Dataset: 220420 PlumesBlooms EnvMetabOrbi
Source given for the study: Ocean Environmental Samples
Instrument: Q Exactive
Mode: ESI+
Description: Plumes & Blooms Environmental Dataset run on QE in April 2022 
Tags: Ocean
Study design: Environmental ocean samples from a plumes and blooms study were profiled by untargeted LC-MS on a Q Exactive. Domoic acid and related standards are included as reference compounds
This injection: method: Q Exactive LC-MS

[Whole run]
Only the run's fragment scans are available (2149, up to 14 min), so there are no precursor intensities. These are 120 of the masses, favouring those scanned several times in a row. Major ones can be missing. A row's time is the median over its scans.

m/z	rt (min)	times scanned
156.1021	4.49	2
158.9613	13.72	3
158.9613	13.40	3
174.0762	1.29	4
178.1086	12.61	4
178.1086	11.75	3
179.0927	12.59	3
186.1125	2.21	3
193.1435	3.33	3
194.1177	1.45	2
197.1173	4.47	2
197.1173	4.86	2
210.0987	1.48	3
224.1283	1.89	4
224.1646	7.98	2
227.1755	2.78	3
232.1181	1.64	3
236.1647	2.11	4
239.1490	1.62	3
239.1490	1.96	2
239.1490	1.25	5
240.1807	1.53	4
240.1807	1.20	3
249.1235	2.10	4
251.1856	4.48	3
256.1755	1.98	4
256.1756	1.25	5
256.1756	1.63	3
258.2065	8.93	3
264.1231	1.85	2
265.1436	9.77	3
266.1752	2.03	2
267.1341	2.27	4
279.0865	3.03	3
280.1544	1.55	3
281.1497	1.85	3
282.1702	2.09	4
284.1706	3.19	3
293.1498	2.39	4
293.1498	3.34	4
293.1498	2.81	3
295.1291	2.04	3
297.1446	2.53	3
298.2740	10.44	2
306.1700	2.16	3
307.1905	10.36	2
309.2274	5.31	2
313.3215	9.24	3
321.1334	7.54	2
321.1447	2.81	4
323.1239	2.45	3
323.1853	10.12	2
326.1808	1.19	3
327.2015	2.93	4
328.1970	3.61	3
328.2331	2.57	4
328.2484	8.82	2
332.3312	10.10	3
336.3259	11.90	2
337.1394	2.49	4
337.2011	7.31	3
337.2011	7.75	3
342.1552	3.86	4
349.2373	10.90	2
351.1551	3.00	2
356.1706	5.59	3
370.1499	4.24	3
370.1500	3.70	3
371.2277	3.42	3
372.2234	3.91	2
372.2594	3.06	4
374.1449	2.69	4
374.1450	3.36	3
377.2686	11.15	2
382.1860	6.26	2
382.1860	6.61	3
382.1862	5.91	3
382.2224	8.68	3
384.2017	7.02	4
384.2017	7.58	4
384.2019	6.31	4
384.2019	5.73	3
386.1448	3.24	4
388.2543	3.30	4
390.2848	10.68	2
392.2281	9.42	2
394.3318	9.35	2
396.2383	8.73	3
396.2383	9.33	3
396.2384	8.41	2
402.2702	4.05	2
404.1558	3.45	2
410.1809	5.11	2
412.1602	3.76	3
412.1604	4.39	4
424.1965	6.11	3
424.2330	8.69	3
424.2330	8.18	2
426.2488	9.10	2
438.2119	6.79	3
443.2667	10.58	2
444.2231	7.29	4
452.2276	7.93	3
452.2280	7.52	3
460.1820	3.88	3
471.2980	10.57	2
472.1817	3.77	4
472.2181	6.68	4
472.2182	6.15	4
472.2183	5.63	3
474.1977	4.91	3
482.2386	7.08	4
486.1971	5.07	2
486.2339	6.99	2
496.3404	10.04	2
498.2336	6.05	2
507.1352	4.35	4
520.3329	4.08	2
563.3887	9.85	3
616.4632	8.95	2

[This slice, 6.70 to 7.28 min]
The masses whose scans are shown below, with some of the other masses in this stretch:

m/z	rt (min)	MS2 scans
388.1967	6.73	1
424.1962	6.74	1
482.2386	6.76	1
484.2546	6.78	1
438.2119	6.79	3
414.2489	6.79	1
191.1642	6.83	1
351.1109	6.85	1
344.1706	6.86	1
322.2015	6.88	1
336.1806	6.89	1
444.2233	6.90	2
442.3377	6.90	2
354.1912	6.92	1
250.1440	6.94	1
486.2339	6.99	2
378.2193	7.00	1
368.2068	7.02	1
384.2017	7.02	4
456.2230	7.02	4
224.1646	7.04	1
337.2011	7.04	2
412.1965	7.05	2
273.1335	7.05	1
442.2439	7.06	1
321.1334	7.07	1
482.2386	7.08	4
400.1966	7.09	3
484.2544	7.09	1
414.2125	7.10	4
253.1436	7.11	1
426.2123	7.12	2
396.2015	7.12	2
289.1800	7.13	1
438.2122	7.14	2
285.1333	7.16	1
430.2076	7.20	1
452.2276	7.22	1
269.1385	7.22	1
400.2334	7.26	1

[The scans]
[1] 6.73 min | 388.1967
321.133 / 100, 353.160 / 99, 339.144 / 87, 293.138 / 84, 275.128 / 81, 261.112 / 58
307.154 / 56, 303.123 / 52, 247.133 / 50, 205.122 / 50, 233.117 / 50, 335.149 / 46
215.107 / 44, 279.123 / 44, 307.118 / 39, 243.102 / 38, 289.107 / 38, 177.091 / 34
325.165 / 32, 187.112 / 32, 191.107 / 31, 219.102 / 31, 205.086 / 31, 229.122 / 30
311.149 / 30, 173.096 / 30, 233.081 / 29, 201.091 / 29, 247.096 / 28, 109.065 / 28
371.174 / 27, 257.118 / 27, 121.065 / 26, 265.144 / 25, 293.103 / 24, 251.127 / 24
C18H30NO8+; most likely C18H26O8 as [M+NH4]+. No structure assigned. Confidence 0.97.
Peaks:
- 109.065 C7H9O+
- 121.065 C8H9O+
- 173.096 C12H13O+
- 177.091 C11H13O2+
- 187.112 C13H15O+
- 191.107 C12H15O2+ (C6H15NO6 lost)
- 201.091 C13H13O2+
- 205.086 C12H13O3+
- 205.122 C13H17O2+ (C5H13NO6 lost)
- 229.122 C15H17O2+
- 243.102 C15H15O3+
- 247.133 C15H19O3+
- 251.127 C14H19O4+ (C4H11NO4 lost)
- 257.118 C16H17O3+
- 261.112 C15H17O4+
- 265.144 C15H21O4+ (C3H9NO4 lost)
- 275.128 C16H19O4+
- 279.123 C15H19O5+
- 289.107 C16H17O5+
- 293.103 C15H17O6+
- 293.138 C16H21O5+
- 303.123 C17H19O5+
- 307.118 C16H19O6+
- 307.154 C17H23O5+
- 311.149 C16H23O6+ (C2H7NO2 lost)
- 321.133 C17H21O6+
- 325.165 C17H25O6+ (CH5NO2 lost)
- 335.149 C18H23O6+ (2 H2O + NH3 lost)
- 339.144 C17H23O7+
- 353.160 C18H25O7+ (H2O + NH3 lost)

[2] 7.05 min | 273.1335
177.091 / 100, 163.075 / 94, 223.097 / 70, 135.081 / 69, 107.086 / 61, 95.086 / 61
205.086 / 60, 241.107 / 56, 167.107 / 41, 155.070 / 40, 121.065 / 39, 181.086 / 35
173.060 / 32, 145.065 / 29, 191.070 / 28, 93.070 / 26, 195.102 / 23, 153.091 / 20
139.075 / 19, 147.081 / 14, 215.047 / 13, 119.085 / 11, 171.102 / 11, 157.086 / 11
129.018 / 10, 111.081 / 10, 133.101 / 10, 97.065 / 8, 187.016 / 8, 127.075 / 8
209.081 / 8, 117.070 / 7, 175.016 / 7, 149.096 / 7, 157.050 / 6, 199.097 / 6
C13H21O6+; most likely C13H20O6 as [M+H]+. No structure assigned. Confidence 0.98.
Peaks:
- 93.070 C7H9+ (C6H12O6 lost)
- 95.086 C7H11+ (C6H10O6 lost)
- 97.065 C6H9O+ (C7H12O5 lost)
- 107.086 C8H11+ (C5H10O6 lost)
- 111.081 C7H11O+ (C6H10O5 lost)
- 117.070 C9H9+
- 119.085 C9H11+ (C4H10O6 lost)
- 121.065 C8H9O+ (C5H12O5 lost)
- 127.075 C7H11O2+ (C6H10O4 lost)
- 129.018 C5H5O4+ (C8H16O2 lost)
- 133.101 C10H13+ (C3H8O6 lost)
- 135.081 C9H11O+ (C4H10O5 lost)
- 139.075 C8H11O2+ (C5H10O4 lost)
- 145.065 C10H9O+
- 147.081 C10H11O+
- 149.096 C10H13O+ (C3H8O5 lost)
- 153.091 C9H13O2+ (C4H8O4 lost)
- 155.070 C8H11O3+ (C5H10O3 lost)
- 157.050 C7H9O4+ (C6H12O2 lost)
- 157.086 C8H13O3+ (C5H8O3 lost)
- 163.075 C10H11O2+
- 167.107 C10H15O2+ (C3H6O4 lost)
- 171.102 C9H15O3+ (C4H6O3 lost)
- 173.060 C11H9O2+
- 177.091 C11H13O2+
- 181.086 C10H13O3+ (C3H8O3 lost)
- 191.070 C11H11O3+
- 195.102 C11H15O3+ (C2H6O3 lost)
- 199.097 C10H15O4+ (C3H6O2 lost)
- 205.086 C12H13O3+
- 209.081 C11H13O4+
- 223.097 C12H15O4+
- 241.107 C12H17O5+ (CH4O lost)

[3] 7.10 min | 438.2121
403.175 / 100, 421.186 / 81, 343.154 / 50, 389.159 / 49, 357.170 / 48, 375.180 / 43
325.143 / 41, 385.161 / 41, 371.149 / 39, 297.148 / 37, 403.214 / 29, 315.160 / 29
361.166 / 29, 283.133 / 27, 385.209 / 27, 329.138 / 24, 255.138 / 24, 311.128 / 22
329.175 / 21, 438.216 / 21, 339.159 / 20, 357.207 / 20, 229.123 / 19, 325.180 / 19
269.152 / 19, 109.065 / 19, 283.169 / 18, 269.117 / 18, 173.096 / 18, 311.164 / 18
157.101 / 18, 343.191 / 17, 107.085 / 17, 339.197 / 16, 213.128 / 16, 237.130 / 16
Ion formula C22H32NO8+; adduct and structure open. Confidence 1.00. Class: Prenol lipids.
Peaks:
- 107.085 C8H11+
- 109.065 C7H9O+
- 157.101 C12H13+
- 173.096 C12H13O+
- 213.128 C15H17O+
- 229.123 C15H17O2+
- 255.138 C17H19O2+ (C5H13NO6 lost)
- 283.169 C19H23O2+ (C3H9NO6 lost)
- 297.148 C19H21O3+
- 311.128 C19H19O4+
- 311.164 C20H23O3+
- 315.160 C19H23O4+ (C3H9NO4 lost)
- 325.143 C20H21O4+
- 325.180 C21H25O3+
- 329.138 C19H21O5+
- 329.175 C20H25O4+ (C2H7NO4 lost)
- 339.159 C21H23O4+
- 343.154 C20H23O5+
- 343.191 C21H27O4+ (CH5NO4 lost)
- 357.170 C21H25O5+
- 361.166 C20H25O6+ (C2H7NO2 lost)
- 371.149 C21H23O6+
- 375.180 C21H27O6+ (CH5NO2 lost)
- 385.209 C19H31NO7+•
- 389.159 C21H25O7+
- 403.175 C22H27O7+ (H2O + NH3 lost)
- 421.186 C22H29O8+ (NH3 lost)
- 438.216 C22H32NO8+ precursor

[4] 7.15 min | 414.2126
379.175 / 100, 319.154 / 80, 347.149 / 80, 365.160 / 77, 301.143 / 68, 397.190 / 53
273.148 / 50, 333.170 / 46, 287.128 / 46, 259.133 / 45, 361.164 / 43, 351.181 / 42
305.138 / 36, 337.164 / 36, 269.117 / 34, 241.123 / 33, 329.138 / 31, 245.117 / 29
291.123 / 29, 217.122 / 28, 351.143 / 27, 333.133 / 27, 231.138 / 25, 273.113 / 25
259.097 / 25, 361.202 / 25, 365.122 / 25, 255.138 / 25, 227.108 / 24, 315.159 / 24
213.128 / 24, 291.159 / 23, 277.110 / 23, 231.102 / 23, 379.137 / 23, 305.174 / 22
C20H32NO8+; most likely C20H28O8 as [M+NH4]+. No structure assigned. Confidence 0.98.
Peaks:
- 213.128 C15H17O+
- 217.122 C14H17O2+ (C6H15NO6 lost)
- 231.138 C15H19O2+ (C5H13NO6 lost)
- 255.138 C17H19O2+
- 269.117 C17H17O3+
- 273.148 C17H21O3+
- 287.128 C17H19O4+
- 291.159 C17H23O4+ (C3H9NO4 lost)
- 301.143 C18H21O4+
- 305.138 C17H21O5+
- 305.174 C18H25O4+ (C2H7NO4 lost)
- 315.159 C19H23O4+
- 319.154 C18H23O5+
- 329.138 C19H21O5+
- 333.133 C18H21O6+
- 333.170 C19H25O5+
- 337.164 C18H25O6+ (C2H7NO2 lost)
- 347.149 C19H23O6+
- 351.143 C18H23O7+
- 351.181 C19H27O6+ (CH5NO2 lost)
- 361.164 C20H25O6+ (2 H2O + NH3 lost)
- 365.160 C19H25O7+
- 379.175 C20H27O7+ (H2O + NH3 lost)

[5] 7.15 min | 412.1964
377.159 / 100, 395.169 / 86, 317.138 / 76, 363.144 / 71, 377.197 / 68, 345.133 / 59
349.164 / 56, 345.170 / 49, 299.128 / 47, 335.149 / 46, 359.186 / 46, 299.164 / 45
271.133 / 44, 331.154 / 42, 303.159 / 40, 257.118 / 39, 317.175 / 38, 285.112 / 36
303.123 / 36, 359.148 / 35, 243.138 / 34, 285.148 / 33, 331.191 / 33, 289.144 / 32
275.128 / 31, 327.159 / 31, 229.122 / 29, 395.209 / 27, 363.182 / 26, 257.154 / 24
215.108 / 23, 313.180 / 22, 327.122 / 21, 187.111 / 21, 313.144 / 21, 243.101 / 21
C20H30NO8+; most likely C20H26O8 as [M+NH4]+. No structure assigned. Confidence 0.97.
Peaks:
- 187.111 C13H15O+
- 215.108 C14H15O2+ (C6H15NO6 lost)
- 229.122 C15H17O2+ (C5H13NO6 lost)
- 243.138 C16H19O2+ (C4H11NO6 lost)
- 257.154 C17H21O2+ (C3H9NO6 lost)
- 271.133 C17H19O3+
- 275.128 C16H19O4+ (C4H11NO4 lost)
- 285.112 C17H17O4+
- 285.148 C18H21O3+
- 289.144 C17H21O4+ (C3H9NO4 lost)
- 299.128 C18H19O4+
- 299.164 C19H23O3+
- 303.123 C17H19O5+
- 303.159 C18H23O4+ (C2H7NO4 lost)
- 313.144 C19H21O4+
- 317.138 C18H21O5+
- 317.175 C19H25O4+ (CH5NO4 lost)
- 327.122 C19H19O5+
- 331.154 C19H23O5+
- 335.149 C18H23O6+ (C2H7NO2 lost)
- 345.133 C19H21O6+
- 349.164 C19H25O6+ (CH5NO2 lost)
- 359.148 C20H23O6+ (2 H2O + NH3 lost)
- 363.144 C19H23O7+
- 377.159 C20H25O7+ (H2O + NH3 lost)
- 395.169 C20H27O8+ (NH3 lost)

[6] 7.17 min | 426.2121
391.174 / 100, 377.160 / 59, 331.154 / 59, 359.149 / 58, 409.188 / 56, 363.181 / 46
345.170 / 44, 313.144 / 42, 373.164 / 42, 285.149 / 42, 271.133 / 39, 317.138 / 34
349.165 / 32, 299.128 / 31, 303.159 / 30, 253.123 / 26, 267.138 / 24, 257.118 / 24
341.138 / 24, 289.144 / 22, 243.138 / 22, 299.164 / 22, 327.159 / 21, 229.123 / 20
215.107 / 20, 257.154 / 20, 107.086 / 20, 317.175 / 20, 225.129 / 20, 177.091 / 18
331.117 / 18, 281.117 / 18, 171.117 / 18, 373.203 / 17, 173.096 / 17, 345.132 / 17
C21H32NO8+; most likely C21H28O8 as [M+NH4]+. No structure assigned. Confidence 0.97.
Peaks:
- 107.086 C8H11+
- 171.117 C13H15+
- 173.096 C12H13O+
- 177.091 C11H13O2+
- 215.107 C14H15O2+
- 229.123 C15H17O2+ (C6H15NO6 lost)
- 243.138 C16H19O2+ (C5H13NO6 lost)
- 257.154 C17H21O2+ (C4H11NO6 lost)
- 267.138 C18H19O2+
- 281.117 C18H17O3+
- 285.149 C18H21O3+
- 289.144 C17H21O4+ (C4H11NO4 lost)
- 299.128 C18H19O4+
- 299.164 C19H23O3+
- 303.159 C18H23O4+ (C3H9NO4 lost)
- 313.144 C19H21O4+
- 317.138 C18H21O5+
- 317.175 C19H25O4+ (C2H7NO4 lost)
- 327.159 C20H23O4+
- 331.117 C18H19O6+
- 331.154 C19H23O5+
- 341.138 C20H21O5+
- 345.132 C19H21O6+
- 345.170 C20H25O5+
- 349.165 C19H25O6+ (C2H7NO2 lost)
- 359.149 C20H23O6+
- 363.181 C20H27O6+ (CH5NO2 lost)
- 373.164 C21H25O6+ (2 H2O + NH3 lost)
- 377.160 C20H25O7+
- 391.174 C21H27O7+ (H2O + NH3 lost)

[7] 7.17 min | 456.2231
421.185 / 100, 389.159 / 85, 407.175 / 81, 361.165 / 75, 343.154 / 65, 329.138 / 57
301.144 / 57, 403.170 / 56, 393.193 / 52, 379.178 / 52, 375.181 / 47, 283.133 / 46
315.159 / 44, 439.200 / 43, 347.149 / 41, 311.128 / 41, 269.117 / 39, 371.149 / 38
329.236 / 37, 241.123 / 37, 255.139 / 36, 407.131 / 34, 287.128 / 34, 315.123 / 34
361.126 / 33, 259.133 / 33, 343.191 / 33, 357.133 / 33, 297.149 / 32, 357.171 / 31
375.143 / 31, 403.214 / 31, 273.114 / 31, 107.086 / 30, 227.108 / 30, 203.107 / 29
Ion formula C22H34NO9+; adduct and structure open. Confidence 1.00.
Peaks:
- 107.086 C8H11+
- 203.107 C13H15O2+
- 241.123 C16H17O2+
- 259.133 C16H19O3+ (C6H15NO6 lost)
- 297.149 C19H21O3+
- 311.128 C19H19O4+
- 315.159 C19H23O4+
- 329.138 C19H21O5+
- 343.154 C20H23O5+
- 343.191 C21H27O4+
- 347.149 C19H23O6+
- 357.133 C20H21O6+
- 357.171 C21H25O5+
- 361.165 C20H25O6+
- 371.149 C21H23O6+
- 375.181 C21H27O6+
- 389.159 C21H25O7+
- 393.193 C21H29O7+ (CH5NO2 lost)
- 421.185 C22H29O8+ (H2O + NH3 lost)

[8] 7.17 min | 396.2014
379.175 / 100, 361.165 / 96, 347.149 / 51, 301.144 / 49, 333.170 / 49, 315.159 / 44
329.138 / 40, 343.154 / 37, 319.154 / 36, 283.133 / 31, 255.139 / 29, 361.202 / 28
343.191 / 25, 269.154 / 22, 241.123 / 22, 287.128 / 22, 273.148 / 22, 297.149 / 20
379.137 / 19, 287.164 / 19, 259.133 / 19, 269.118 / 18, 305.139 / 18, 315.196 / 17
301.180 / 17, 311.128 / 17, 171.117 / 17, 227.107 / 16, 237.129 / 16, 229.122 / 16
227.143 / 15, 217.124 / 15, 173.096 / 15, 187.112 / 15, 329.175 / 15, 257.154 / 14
C20H30NO7+; most likely C20H26O7 as [M+NH4]+. No structure assigned. Confidence 0.98.
Peaks:
- 171.117 C13H15+
- 173.096 C12H13O+
- 187.112 C13H15O+
- 227.143 C16H19O+ (C4H11NO6 lost)
- 229.122 C15H17O2+ (C5H13NO5 lost)
- 255.139 C17H19O2+
- 257.154 C17H21O2+ (C3H9NO5 lost)
- 259.133 C16H19O3+ (C4H11NO4 lost)
- 269.118 C17H17O3+
- 269.154 C18H21O2+
- 273.148 C17H21O3+ (C3H9NO4 lost)
- 283.133 C18H19O3+
- 287.128 C17H19O4+
- 287.164 C18H23O3+ (C2H7NO4 lost)
- 297.149 C19H21O3+
- 301.144 C18H21O4+
- 301.180 C19H25O3+ (CH5NO4 lost)
- 305.139 C17H21O5+ (C3H9NO2 lost)
- 311.128 C19H19O4+
- 315.159 C19H23O4+
- 319.154 C18H23O5+ (C2H7NO2 lost)
- 329.138 C19H21O5+
- 333.170 C19H25O5+ (CH5NO2 lost)
- 343.154 C20H23O5+ (2 H2O + NH3 lost)
- 347.149 C19H23O6+
- 361.165 C20H25O6+ (H2O + NH3 lost)
- 379.175 C20H27O7+ (NH3 lost)

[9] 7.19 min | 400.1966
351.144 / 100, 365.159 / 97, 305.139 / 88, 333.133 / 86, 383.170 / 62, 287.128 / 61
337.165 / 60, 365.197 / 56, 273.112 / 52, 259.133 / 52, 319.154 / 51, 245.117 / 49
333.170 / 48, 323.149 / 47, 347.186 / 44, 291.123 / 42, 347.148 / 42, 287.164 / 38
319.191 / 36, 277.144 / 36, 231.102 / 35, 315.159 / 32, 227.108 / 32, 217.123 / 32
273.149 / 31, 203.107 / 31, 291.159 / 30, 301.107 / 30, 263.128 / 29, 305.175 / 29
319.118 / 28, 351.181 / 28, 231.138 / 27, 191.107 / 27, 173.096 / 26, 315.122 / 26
C19H30NO8+; most likely C19H26O8 as [M+NH4]+. No structure assigned. Confidence 0.98.
Peaks:
- 173.096 C12H13O+
- 191.107 C12H15O2+
- 203.107 C13H15O2+ (C6H15NO6 lost)
- 217.123 C14H17O2+ (C5H13NO6 lost)
- 231.138 C15H19O2+ (C4H11NO6 lost)
- 259.133 C16H19O3+
- 263.128 C15H19O4+ (C4H11NO4 lost)
- 273.112 C16H17O4+
- 273.149 C17H21O3+
- 277.144 C16H21O4+ (C3H9NO4 lost)
- 287.128 C17H19O4+
- 287.164 C18H23O3+
- 291.123 C16H19O5+
- 291.159 C17H23O4+ (C2H7NO4 lost)
- 301.107 C17H17O5+
- 305.139 C17H21O5+
- 305.175 C18H25O4+ (CH5NO4 lost)
- 315.122 C18H19O5+
- 319.118 C17H19O6+
- 319.154 C18H23O5+
- 323.149 C17H23O6+ (C2H7NO2 lost)
- 333.133 C18H21O6+
- 337.165 C18H25O6+ (CH5NO2 lost)
- 347.148 C19H23O6+ (2 H2O + NH3 lost)
- 351.144 C18H23O7+
- 365.159 C19H25O7+ (H2O + NH3 lost)
- 383.170 C19H27O8+ (NH3 lost)

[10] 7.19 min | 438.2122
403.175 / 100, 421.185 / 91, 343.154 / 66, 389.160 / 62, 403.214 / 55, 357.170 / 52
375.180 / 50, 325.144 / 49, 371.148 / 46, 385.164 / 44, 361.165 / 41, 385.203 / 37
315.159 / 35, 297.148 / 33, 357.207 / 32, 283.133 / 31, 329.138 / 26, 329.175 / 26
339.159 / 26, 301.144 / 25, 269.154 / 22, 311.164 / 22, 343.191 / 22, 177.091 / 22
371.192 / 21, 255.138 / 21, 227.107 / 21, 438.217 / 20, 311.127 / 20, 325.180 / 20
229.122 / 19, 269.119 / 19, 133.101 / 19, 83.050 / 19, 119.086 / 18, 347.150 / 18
C22H32NO8+; most likely C22H28O8 as [M+NH4]+. No structure assigned. Confidence 0.96. Class: Prenol lipids.
Peaks:
- 83.050 C5H7O+
- 119.086 C9H11+
- 133.101 C10H13+
- 177.091 C11H13O2+
- 227.107 C15H15O2+
- 229.122 C15H17O2+
- 255.138 C17H19O2+ (C5H13NO6 lost)
- 269.154 C18H21O2+ (C4H11NO6 lost)
- 297.148 C19H21O3+
- 301.144 C18H21O4+ (C4H11NO4 lost)
- 311.127 C19H19O4+
- 311.164 C20H23O3+
- 315.159 C19H23O4+ (C3H9NO4 lost)
- 325.144 C20H21O4+
- 325.180 C21H25O3+
- 329.138 C19H21O5+
- 329.175 C20H25O4+ (C2H7NO4 lost)
- 339.159 C21H23O4+
- 343.154 C20H23O5+
- 343.191 C21H27O4+ (CH5NO4 lost)
- 347.150 C19H23O6+ (C3H9NO2 lost)
- 357.170 C21H25O5+
- 361.165 C20H25O6+ (C2H7NO2 lost)
- 371.148 C21H23O6+
- 375.180 C21H27O6+ (CH5NO2 lost)
- 385.164 C22H25O6+ (2 H2O + NH3 lost)
- 389.160 C21H25O7+
- 403.175 C22H27O7+ (H2O + NH3 lost)
- 421.185 C22H29O8+ (NH3 lost)
- 438.217 C22H32NO8+ precursor

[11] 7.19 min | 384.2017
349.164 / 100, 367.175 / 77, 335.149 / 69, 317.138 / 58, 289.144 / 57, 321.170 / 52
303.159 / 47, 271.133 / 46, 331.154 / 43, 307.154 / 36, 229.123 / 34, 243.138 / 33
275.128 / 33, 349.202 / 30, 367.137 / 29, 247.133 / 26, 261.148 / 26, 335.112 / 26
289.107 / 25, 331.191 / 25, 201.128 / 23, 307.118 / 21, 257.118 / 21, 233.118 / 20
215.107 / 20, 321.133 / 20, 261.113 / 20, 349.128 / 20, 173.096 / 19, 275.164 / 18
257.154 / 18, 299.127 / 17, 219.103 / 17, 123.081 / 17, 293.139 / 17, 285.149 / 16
C19H30NO7+; most likely C19H26O7 as [M+NH4]+. No structure assigned. Confidence 0.96.
Peaks:
- 123.081 C8H11O+
- 173.096 C12H13O+
- 201.128 C14H17O+ (C5H13NO6 lost)
- 219.103 C13H15O3+ (C6H15NO4 lost)
- 233.118 C14H17O3+ (C5H13NO4 lost)
- 243.138 C16H19O2+
- 247.133 C15H19O3+ (C4H11NO4 lost)
- 257.118 C16H17O3+
- 257.154 C17H21O2+
- 261.148 C16H21O3+ (C3H9NO4 lost)
- 271.133 C17H19O3+
- 275.128 C16H19O4+
- 275.164 C17H23O3+ (C2H7NO4 lost)
- 285.149 C18H21O3+
- 289.107 C16H17O5+
- 289.144 C17H21O4+
- 293.139 C16H21O5+ (C3H9NO2 lost)
- 299.127 C18H19O4+
- 303.159 C18H23O4+
- 307.118 C16H19O6+
- 307.154 C17H23O5+ (C2H7NO2 lost)
- 317.138 C18H21O5+
- 321.133 C17H21O6+
- 321.170 C18H25O5+ (CH5NO2 lost)
- 331.154 C19H23O5+ (2 H2O + NH3 lost)
- 335.149 C18H23O6+
- 349.164 C19H25O6+ (H2O + NH3 lost)
- 367.175 C19H27O7+ (NH3 lost)

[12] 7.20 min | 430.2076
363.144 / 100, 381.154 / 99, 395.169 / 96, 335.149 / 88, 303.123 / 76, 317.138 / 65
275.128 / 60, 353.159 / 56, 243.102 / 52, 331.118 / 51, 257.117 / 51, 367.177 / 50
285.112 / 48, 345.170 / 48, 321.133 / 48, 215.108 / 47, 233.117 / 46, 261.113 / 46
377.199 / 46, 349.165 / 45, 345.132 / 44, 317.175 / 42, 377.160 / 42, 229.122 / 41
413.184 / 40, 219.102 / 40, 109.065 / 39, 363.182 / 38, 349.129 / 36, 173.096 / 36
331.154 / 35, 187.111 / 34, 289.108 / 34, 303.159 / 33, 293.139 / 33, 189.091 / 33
C20H32NO9+; most likely C20H28O9 as [M+NH4]+. No structure assigned. Confidence 0.95.
Peaks:
- 109.065 C7H9O+
- 173.096 C12H13O+
- 187.111 C13H15O+
- 189.091 C12H13O2+
- 215.108 C14H15O2+
- 219.102 C13H15O3+
- 229.122 C15H17O2+
- 233.117 C14H17O3+ (C6H15NO6 lost)
- 285.112 C17H17O4+
- 293.139 C16H21O5+ (C4H11NO4 lost)
- 303.123 C17H19O5+
- 303.159 C18H23O4+
- 317.138 C18H21O5+
- 317.175 C19H25O4+
- 321.133 C17H21O6+
- 331.118 C18H19O6+
- 331.154 C19H23O5+
- 335.149 C18H23O6+
- 345.132 C19H21O6+
- 349.129 C18H21O7+
- 349.165 C19H25O6+
- 353.159 C18H25O7+ (C2H7NO2 lost)
- 363.144 C19H23O7+
- 377.160 C20H25O7+ (2 H2O + NH3 lost)
- 381.154 C19H25O8+

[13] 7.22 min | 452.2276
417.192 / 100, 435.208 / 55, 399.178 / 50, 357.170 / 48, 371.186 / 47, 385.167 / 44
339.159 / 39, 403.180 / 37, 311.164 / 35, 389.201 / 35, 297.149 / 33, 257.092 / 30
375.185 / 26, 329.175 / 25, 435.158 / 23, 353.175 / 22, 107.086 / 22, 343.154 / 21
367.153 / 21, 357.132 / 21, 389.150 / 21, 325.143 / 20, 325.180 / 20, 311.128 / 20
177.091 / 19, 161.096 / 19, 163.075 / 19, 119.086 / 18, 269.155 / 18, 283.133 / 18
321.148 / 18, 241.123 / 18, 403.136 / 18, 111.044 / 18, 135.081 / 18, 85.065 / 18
C23H34NO8+; most likely C23H30O8 as [M+NH4]+. No structure assigned. Confidence 0.97.
Peaks:
- 85.065 C5H9O+
- 107.086 C8H11+
- 111.044 C6H7O2+
- 119.086 C9H11+
- 135.081 C9H11O+
- 161.096 C11H13O+
- 163.075 C10H11O2+
- 177.091 C11H13O2+
- 241.123 C16H17O2+
- 269.155 C18H21O2+ (C5H13NO6 lost)
- 311.164 C20H23O3+
- 321.148 C21H21O3+
- 325.143 C20H21O4+
- 325.180 C21H25O3+
- 329.175 C20H25O4+ (C3H9NO4 lost)
- 339.159 C21H23O4+
- 343.154 C20H23O5+
- 353.175 C22H25O4+
- 357.132 C20H21O6+
- 357.170 C21H25O5+
- 367.153 C22H23O5+
- 371.186 C22H27O5+
- 417.192 C23H29O7+ (H2O + NH3 lost)

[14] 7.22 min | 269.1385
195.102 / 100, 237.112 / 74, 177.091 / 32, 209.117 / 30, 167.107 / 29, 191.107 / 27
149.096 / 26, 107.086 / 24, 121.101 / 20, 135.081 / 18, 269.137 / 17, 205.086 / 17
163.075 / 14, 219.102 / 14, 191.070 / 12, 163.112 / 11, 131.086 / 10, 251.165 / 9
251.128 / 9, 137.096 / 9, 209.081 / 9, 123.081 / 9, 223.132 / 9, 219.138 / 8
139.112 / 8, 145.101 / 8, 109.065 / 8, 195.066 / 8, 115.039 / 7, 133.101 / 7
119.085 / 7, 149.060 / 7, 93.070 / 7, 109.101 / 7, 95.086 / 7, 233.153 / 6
Level 3: related to the [M+H]+ ion of Methyl jasmonate, CCC=CCC1C(=O)CCC1CC(=O)OC, with +CO2 (+43.9898 Da). Likely C14H20O5, observed as [M+H]+. The formula is firmer than the structure.
Peaks:
- 93.070 C7H9+ (C7H12O5 lost)
- 95.086 C7H11+ (C7H10O5 lost)
- 107.086 C8H11+ (C6H10O5 lost)
- 109.065 C7H9O+ (C7H12O4 lost)
- 109.101 C8H13+ (C6H8O5 lost)
- 119.085 C9H11+ (C5H10O5 lost)
- 121.101 C9H13+ (C5H8O5 lost)
- 123.081 C8H11O+ (C6H10O4 lost)
- 131.086 C10H11+ (C4H10O5 lost)
- 133.101 C10H13+ (C4H8O5 lost)
- 149.060 C9H9O2+ (C5H12O3 lost)
- 149.096 C10H13O+ (C4H8O4 lost)
- 163.075 C10H11O2+ (C4H10O3 lost)
- 167.107 C10H15O2+ (C4H6O3 lost)
- 177.091 C11H13O2+ (C3H8O3 lost)
- 191.107 C12H15O2+ (C2H6O3 lost)
- 195.066 C10H11O4+ (C4H10O lost)
- 195.102 C11H15O3+ (C3H6O2 lost)
- 209.081 C11H13O4+ (C3H8O lost)
- 209.117 C12H17O3+ (C2H4O2 lost)
- 219.102 C13H15O3+
- 237.112 C13H17O4+ (CH4O lost)
- 251.128 C14H19O4+ (H2O lost)
- 269.137 C14H21O5+ precursor

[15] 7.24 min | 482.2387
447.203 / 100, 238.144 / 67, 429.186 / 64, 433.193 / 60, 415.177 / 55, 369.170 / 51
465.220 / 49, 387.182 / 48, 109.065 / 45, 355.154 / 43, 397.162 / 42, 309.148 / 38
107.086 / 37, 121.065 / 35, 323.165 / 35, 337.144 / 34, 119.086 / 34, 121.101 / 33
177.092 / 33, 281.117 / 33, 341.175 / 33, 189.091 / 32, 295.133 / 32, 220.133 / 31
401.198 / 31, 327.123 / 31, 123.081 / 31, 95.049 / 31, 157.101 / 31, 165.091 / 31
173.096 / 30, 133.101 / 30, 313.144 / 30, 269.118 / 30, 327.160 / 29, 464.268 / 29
Ion formula C24H36NO9+; adduct and structure open. Confidence 0.97.
Peaks:
- 95.049 C6H7O+
- 107.086 C8H11+
- 109.065 C7H9O+
- 119.086 C9H11+
- 121.065 C8H9O+
- 121.101 C9H13+
- 123.081 C8H11O+
- 133.101 C10H13+
- 157.101 C12H13+
- 165.091 C10H13O2+
- 173.096 C12H13O+
- 177.092 C11H13O2+
- 189.091 C12H13O2+
- 220.133 C13H18NO2+
- 238.144 C13H20NO3+
- 323.165 C21H23O3+
- 337.144 C21H21O4+
- 341.175 C21H25O4+
- 355.154 C21H23O5+
- 369.170 C22H25O5+
- 387.182 C22H27O6+
- 415.177 C23H27O7+
- 447.203 C24H31O8+ (H2O + NH3 lost)

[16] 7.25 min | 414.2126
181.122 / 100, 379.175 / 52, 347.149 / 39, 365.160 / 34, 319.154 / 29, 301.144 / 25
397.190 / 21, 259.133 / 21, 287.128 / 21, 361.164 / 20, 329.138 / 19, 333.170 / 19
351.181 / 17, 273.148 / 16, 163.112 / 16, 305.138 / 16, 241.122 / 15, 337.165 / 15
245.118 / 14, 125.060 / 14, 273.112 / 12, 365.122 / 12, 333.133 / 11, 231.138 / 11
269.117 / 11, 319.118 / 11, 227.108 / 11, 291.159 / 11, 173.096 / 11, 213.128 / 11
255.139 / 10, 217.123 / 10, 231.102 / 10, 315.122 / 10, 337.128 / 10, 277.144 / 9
C20H32NO8+; most likely C20H28O8 as [M+NH4]+. No structure assigned. Confidence 0.95.
Peaks:
- 125.060 C7H9O2+
- 163.112 C11H15O+
- 173.096 C12H13O+
- 181.122 C11H17O2+
- 213.128 C15H17O+
- 217.123 C14H17O2+ (C6H15NO6 lost)
- 231.138 C15H19O2+ (C5H13NO6 lost)
- 255.139 C17H19O2+
- 269.117 C17H17O3+
- 273.148 C17H21O3+
- 277.144 C16H21O4+ (C4H11NO4 lost)
- 287.128 C17H19O4+
- 291.159 C17H23O4+ (C3H9NO4 lost)
- 301.144 C18H21O4+
- 305.138 C17H21O5+
- 315.122 C18H19O5+
- 319.118 C17H19O6+
- 319.154 C18H23O5+
- 329.138 C19H21O5+
- 333.133 C18H21O6+
- 333.170 C19H25O5+
- 337.128 C17H21O7+
- 337.165 C18H25O6+ (C2H7NO2 lost)
- 347.149 C19H23O6+
- 351.181 C19H27O6+ (CH5NO2 lost)
- 361.164 C20H25O6+ (2 H2O + NH3 lost)
- 365.160 C19H25O7+
- 379.175 C20H27O7+ (H2O + NH3 lost)

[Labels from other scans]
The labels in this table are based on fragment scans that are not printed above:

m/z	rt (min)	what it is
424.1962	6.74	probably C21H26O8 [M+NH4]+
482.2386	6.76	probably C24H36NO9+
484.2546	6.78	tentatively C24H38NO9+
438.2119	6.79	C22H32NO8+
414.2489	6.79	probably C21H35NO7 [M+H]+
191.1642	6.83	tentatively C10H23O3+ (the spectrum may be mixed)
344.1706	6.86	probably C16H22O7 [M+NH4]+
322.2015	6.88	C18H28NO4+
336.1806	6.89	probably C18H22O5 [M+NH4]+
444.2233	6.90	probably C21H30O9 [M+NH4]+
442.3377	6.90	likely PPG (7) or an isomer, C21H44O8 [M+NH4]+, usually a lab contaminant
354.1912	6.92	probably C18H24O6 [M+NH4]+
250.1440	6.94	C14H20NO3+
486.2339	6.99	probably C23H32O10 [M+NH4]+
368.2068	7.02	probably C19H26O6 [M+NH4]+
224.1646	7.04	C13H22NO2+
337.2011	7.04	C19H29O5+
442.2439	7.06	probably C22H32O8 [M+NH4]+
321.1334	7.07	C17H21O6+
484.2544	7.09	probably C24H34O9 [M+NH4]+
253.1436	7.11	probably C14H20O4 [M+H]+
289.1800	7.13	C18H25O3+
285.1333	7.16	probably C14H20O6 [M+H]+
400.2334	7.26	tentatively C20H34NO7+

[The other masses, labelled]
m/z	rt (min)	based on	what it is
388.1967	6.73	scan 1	probably C18H26O8 [M+NH4]+
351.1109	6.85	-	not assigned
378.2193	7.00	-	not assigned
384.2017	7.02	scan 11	probably C19H26O7 [M+NH4]+
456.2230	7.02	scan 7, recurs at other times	C22H34NO9+ (perhaps background, or a peak's tail)
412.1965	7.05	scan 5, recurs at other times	probably C20H26O8 [M+NH4]+ (perhaps background, or a peak's tail)
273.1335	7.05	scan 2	probably C13H20O6 [M+H]+
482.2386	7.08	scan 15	C24H36NO9+
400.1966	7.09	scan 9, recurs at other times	probably C19H26O8 [M+NH4]+ (perhaps background, or a peak's tail)
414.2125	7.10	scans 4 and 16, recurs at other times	probably C20H28O8 [M+NH4]+ (perhaps background, or a peak's tail)
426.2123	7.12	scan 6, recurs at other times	probably C21H28O8 [M+NH4]+ (perhaps background, or a peak's tail)
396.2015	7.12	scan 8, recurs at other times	probably C20H26O7 [M+NH4]+ (perhaps background, or a peak's tail)
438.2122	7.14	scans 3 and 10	probably C22H28O8 [M+NH4]+
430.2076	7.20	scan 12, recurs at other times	probably C20H28O9 [M+NH4]+ (perhaps background, or a peak's tail)
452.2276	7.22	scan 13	probably C23H30O8 [M+NH4]+
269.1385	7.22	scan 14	probably C14H20O5 [M+H]+